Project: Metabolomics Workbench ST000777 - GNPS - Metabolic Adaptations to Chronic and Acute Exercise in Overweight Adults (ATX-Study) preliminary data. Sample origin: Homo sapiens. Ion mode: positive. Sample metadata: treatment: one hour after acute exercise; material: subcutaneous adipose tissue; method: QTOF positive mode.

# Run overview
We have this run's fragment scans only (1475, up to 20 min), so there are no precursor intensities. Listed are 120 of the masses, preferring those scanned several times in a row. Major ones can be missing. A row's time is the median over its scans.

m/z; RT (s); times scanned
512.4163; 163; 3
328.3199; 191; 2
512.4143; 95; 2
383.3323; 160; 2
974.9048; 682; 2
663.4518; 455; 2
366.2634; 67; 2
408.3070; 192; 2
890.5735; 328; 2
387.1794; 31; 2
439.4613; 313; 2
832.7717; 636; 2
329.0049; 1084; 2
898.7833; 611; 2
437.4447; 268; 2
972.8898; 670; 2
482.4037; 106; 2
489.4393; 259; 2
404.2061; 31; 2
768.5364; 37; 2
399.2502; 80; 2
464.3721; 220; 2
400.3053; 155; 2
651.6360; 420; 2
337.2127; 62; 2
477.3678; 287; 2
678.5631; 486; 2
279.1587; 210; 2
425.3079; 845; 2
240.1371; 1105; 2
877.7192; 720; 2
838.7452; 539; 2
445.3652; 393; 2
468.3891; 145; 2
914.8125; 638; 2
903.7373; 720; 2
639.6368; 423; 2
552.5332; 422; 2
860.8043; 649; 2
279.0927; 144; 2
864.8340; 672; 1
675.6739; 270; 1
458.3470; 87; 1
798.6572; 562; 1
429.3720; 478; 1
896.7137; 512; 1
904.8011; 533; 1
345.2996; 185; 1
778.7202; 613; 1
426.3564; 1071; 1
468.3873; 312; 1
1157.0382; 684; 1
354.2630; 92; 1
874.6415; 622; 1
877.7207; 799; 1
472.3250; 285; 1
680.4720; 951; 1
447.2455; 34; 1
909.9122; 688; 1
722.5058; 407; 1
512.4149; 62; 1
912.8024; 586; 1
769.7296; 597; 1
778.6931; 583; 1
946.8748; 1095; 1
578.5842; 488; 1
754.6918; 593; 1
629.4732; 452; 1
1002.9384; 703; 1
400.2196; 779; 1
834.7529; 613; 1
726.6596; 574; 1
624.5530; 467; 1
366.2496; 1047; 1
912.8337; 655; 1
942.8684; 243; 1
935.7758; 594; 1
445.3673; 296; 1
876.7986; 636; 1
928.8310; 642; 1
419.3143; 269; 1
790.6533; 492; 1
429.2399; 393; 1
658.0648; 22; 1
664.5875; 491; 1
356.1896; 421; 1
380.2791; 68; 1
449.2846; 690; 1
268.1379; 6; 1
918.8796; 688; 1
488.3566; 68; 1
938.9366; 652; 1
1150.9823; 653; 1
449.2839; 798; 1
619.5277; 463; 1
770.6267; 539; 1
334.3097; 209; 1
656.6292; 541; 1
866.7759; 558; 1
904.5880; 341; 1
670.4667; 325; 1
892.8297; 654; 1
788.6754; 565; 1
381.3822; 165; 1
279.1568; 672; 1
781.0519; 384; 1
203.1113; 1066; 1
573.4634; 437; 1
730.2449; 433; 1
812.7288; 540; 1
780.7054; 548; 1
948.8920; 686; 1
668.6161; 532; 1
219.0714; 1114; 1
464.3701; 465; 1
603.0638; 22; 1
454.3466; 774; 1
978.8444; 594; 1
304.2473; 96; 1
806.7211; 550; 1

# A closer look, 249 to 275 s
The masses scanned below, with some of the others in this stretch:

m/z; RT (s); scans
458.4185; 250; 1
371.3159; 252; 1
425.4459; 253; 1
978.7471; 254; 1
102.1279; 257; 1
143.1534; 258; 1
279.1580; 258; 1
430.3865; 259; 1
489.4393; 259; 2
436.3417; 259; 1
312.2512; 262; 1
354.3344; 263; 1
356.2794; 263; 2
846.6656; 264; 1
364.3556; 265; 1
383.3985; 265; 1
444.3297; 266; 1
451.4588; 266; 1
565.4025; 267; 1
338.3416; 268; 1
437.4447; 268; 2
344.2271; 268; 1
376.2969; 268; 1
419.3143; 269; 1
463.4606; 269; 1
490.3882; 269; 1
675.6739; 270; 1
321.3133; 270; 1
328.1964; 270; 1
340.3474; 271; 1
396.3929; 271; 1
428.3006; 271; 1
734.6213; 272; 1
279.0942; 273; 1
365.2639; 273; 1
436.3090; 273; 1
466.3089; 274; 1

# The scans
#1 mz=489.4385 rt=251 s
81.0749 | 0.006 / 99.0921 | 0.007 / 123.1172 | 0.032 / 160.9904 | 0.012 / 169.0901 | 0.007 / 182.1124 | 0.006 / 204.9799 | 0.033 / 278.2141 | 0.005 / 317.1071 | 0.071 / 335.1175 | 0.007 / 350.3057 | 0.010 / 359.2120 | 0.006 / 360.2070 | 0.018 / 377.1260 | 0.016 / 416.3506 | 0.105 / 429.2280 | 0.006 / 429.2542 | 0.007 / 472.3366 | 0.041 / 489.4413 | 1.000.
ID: Low-mass fragments fit 123.1172 C9H15+, 99.0921 C5H11N2+.

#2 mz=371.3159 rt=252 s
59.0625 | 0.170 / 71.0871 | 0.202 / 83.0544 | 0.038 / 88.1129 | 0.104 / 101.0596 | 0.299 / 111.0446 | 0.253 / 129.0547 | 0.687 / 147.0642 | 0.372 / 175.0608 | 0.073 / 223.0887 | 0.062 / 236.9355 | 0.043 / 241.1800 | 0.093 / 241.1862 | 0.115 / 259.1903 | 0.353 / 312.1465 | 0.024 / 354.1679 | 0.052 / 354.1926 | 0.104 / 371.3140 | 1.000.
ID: [M+H]+ of C22H42O4, probably Di(2-ethylhexyl) adipate, CCCCC(CC)COC(=O)CCCCC(=O)OCC(CC)CCCC. A better scan would help confirm this.
Candidates for C22H42O4 [M+H]+, with the chance of each: Di(2-ethylhexyl) adipate, CCCCC(CC)COC(=O)CCCCC(=O)OCC(CC)CCCC: 0.84; Dioctyl adipate, CCCCCCCCOC(=O)CCCCC(=O)OCCCCCCCC: 0.03; none of these: 0.13
Fragment ions: 101.0596 C5H9O2+; 111.0446 C6H7O2+; 129.0547 C6H9O3+; 241.1800 C14H25O3+ (piece *C(=O)CCCCC(=O)OCC(CC)CCCC); 259.1903 C14H27O4+ (piece *OC(=O)CCCCC(=O)OCC(CC)CCCC); 371.3140 precursor

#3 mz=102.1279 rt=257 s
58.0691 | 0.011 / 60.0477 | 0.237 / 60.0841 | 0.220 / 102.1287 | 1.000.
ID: Tentative composition C6H16N+.

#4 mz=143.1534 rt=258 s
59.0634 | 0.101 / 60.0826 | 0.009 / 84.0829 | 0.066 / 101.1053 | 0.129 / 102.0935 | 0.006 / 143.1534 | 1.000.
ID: Tentative composition C8H19N2+. This spectrum alone may not be enough to confirm it.

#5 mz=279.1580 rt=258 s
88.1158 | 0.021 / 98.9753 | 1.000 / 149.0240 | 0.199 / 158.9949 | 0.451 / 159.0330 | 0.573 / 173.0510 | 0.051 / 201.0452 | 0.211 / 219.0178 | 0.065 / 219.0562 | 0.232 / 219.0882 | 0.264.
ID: Tentative composition C16H23O4+. Possibly formed in the source. Much of the strong signal is not assigned to this ion.

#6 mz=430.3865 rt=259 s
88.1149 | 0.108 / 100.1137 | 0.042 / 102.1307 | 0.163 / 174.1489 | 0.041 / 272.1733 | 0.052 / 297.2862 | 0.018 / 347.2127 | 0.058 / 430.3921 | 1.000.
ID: Tentative composition C25H52NO4+. A better scan would help confirm this.

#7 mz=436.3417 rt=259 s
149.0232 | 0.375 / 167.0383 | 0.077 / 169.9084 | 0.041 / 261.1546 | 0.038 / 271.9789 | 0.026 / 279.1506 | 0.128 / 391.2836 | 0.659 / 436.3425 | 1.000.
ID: Likely formula C26H42O4 ([M+NH4]+, ion C26H46NO4+).
Fragment ions: 149.0232 C8H5O3+; 391.2836 C24H39O4+ (loss of C2H7N); 436.3425 precursor

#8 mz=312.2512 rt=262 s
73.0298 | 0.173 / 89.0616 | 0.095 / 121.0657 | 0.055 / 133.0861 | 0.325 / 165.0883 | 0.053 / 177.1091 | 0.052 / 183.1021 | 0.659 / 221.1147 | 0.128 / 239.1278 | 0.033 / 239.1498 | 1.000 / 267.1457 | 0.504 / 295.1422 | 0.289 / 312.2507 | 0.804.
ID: The ion is C18H34NO3+.

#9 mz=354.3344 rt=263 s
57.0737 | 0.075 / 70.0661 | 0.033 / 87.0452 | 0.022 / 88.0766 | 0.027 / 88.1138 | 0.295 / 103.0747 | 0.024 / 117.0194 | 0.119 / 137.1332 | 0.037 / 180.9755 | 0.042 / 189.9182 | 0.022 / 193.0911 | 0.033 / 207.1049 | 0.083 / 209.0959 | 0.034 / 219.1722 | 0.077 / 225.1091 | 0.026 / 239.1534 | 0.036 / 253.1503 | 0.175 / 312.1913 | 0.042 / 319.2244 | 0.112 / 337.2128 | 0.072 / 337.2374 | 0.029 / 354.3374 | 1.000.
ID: Low-mass fragments fit 137.1332 C10H17+, 88.0766 C4H10NO+, 70.0661 C4H8N+.

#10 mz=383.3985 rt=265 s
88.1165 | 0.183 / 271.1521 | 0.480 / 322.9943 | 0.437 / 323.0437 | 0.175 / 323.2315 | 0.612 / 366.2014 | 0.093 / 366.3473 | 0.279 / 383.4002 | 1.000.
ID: Tentative composition C24H51N2O+. A better scan would help confirm this.

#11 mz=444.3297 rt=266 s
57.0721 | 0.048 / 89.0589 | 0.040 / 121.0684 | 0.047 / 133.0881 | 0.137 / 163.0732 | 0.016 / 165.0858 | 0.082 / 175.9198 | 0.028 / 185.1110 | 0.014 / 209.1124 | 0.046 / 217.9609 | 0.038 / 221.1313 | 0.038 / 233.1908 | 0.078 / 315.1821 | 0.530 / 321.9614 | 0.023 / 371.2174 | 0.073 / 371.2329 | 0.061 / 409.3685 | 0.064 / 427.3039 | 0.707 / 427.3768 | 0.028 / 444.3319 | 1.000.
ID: [M+NH4]+ of C24H42O6; best candidate, uncertain: CC(C)(C)CC(C)(C)c1ccc(OCCOCCOCCOCCOCCO)cc1. A better scan would help confirm this.
Candidates for C24H42O6 [M+NH4]+, with the chance of each: CC(C)(C)CC(C)(C)c1ccc(OCCOCCOCCOCCOCCO)cc1: 0.70; CCCCCC(C)(C)c1ccc(OCCOCCOCCOCCOCCO)cc1: 0.03; none of these: 0.27
Fragment ions: 221.1313 C17H17+; 233.1908 C16H25O+; 315.1821 C16H27O6+; 427.3039 C24H43O6+ (loss of NH3); 444.3319 precursor

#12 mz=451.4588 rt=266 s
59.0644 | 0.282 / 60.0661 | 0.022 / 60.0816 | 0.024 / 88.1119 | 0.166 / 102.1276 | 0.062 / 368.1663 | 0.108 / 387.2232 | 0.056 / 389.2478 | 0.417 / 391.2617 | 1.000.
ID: Low-mass fragments fit 102.1276 C6H16N+, 88.1119 C5H14N+.

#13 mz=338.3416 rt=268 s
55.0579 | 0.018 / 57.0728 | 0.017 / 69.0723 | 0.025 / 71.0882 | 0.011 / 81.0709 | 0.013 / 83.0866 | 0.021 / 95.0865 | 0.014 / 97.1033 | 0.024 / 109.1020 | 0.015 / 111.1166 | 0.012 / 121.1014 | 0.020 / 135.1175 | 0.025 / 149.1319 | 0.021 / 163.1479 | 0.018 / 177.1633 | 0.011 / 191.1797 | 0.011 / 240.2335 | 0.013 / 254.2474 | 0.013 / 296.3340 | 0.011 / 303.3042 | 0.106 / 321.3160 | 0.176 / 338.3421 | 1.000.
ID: The ion is C22H44NO+.
Fragment ions: 81.0709 C6H9+; 95.0865 C7H11+; 109.1020 C8H13+; 111.1166 C8H15+; 121.1014 C9H13+; 135.1175 C10H15+; 149.1319 C11H17+; 163.1479 C12H19+; 177.1633 C13H21+; 240.2335 C15H30NO+ (loss of C7H14); 254.2474 C16H32NO+ (loss of C6H12); 303.3042 C22H39+ (loss of H2O + NH3); 321.3160 C22H41O+ (loss of NH3); 338.3421 precursor

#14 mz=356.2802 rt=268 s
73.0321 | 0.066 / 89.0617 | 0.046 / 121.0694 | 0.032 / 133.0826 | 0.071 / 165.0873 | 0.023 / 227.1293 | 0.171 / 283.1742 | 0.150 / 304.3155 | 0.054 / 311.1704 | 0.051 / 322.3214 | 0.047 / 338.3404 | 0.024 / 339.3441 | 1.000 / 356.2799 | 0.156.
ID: Tentative composition C20H38NO4+. A better scan would help confirm this. Much of the strong signal is not assigned to this ion.

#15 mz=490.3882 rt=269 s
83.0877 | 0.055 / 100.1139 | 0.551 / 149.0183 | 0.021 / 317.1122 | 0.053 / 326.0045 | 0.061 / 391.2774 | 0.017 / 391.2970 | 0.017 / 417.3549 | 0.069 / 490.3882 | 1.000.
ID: Tentative composition C30H52NO4+. A better scan would help confirm this.

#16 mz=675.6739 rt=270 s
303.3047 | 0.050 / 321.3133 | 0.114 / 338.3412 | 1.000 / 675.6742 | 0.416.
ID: The ion is C44H87N2O2+.
Fragment ions: 303.3047 C22H39+; 338.3412 C22H44NO+; 675.6742 precursor

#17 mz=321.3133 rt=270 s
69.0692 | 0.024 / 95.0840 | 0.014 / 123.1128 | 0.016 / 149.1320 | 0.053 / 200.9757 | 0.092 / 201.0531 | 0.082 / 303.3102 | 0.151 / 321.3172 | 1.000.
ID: Tentative composition C22H41O+. Another ion of the same compound would help confirm this.

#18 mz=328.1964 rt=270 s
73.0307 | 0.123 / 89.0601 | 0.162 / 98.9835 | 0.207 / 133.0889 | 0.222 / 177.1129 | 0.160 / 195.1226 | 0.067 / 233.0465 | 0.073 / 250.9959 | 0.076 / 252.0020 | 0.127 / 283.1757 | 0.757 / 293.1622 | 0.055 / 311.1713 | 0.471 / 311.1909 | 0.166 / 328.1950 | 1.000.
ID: Tentative composition C13H30NO8+.
Fragment ions: 89.0601 C4H9O2+; 177.1129 C8H17O4+; 195.1226 C8H19O5+; 283.1757 C12H27O7+ (loss of CH3NO); 311.1713 C13H27O8+ (loss of NH3); 328.1950 precursor

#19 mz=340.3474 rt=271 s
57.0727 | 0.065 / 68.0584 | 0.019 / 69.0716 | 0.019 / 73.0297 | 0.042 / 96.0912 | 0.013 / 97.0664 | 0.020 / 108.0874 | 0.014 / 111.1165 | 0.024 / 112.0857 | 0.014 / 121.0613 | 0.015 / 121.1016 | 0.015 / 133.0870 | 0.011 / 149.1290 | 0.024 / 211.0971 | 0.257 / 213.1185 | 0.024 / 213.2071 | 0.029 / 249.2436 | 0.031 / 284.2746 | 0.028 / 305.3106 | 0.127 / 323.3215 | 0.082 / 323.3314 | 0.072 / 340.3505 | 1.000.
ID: Tentative composition C22H44NO+. What was isolated is the M+2 isotope of that ion.

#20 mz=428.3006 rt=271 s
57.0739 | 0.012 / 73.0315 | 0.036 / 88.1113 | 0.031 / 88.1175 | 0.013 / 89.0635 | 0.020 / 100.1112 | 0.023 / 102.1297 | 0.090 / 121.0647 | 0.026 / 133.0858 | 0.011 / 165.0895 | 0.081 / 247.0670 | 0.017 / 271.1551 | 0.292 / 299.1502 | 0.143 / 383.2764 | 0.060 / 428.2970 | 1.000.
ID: Low-mass fragments fit 100.1112 C6H14N+, 88.1113 C5H14N+.

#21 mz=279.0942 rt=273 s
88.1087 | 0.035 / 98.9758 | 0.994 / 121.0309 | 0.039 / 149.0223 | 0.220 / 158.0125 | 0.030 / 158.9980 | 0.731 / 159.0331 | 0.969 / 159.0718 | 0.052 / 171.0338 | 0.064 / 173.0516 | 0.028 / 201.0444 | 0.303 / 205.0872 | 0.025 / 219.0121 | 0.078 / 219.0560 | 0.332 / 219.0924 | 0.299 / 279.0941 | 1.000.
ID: Reads as metal adduct ion.

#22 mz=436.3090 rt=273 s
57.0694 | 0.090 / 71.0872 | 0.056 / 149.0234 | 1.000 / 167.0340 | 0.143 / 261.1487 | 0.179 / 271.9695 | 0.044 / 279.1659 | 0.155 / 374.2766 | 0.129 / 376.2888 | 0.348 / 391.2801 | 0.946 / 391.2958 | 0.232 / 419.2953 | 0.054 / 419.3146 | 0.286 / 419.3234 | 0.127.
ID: Precursor loses C2H4O2 to 376.2888. Low-mass fragments fit 57.0694 C4H9+.

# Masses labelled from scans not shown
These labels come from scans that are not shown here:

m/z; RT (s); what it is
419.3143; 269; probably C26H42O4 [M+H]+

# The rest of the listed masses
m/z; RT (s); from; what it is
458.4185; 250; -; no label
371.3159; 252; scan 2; likely Di(2-ethylhexyl) adipate, C22H42O4 [M+H]+, usually a lab contaminant
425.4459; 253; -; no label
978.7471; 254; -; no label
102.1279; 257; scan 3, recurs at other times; tentatively C6H16N+ (perhaps background, or a peak's tail)
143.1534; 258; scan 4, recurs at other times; tentatively C8H19N2+ (perhaps background, or a peak's tail)
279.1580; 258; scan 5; tentatively C16H23O4+ (the spectrum may be mixed)
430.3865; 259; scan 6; tentatively C25H52NO4+
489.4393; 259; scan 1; no label
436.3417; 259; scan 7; probably C26H42O4 [M+NH4]+
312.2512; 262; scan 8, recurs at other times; probably C18H34NO3+ (perhaps background, or a peak's tail)
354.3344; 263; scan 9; no label
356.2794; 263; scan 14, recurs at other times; tentatively C20H38NO4+ (the spectrum may be mixed) (perhaps background, or a peak's tail)
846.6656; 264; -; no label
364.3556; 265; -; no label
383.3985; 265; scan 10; tentatively C24H51N2O+
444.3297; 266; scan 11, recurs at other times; tentatively CC(C)(C)CC(C)(C)c1ccc(OCCOCCOCCOCCOCCO)cc1, C24H42O6 [M+NH4]+, usually a lab contaminant (perhaps background, or a peak's tail)
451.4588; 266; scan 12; no label
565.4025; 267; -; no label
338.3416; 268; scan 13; C22H44NO+
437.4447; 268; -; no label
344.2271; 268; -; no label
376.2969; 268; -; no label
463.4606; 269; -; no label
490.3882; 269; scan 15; tentatively C30H52NO4+
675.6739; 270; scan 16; C44H87N2O2+
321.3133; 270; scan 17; tentatively C22H41O+
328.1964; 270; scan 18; tentatively C13H30NO8+
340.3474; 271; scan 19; perhaps an isotope peak of C22H44NO+
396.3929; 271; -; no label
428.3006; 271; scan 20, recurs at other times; no label (perhaps background, or a peak's tail)
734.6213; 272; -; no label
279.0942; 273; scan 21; probably a metal adduct ion
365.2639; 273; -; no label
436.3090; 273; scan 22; no label
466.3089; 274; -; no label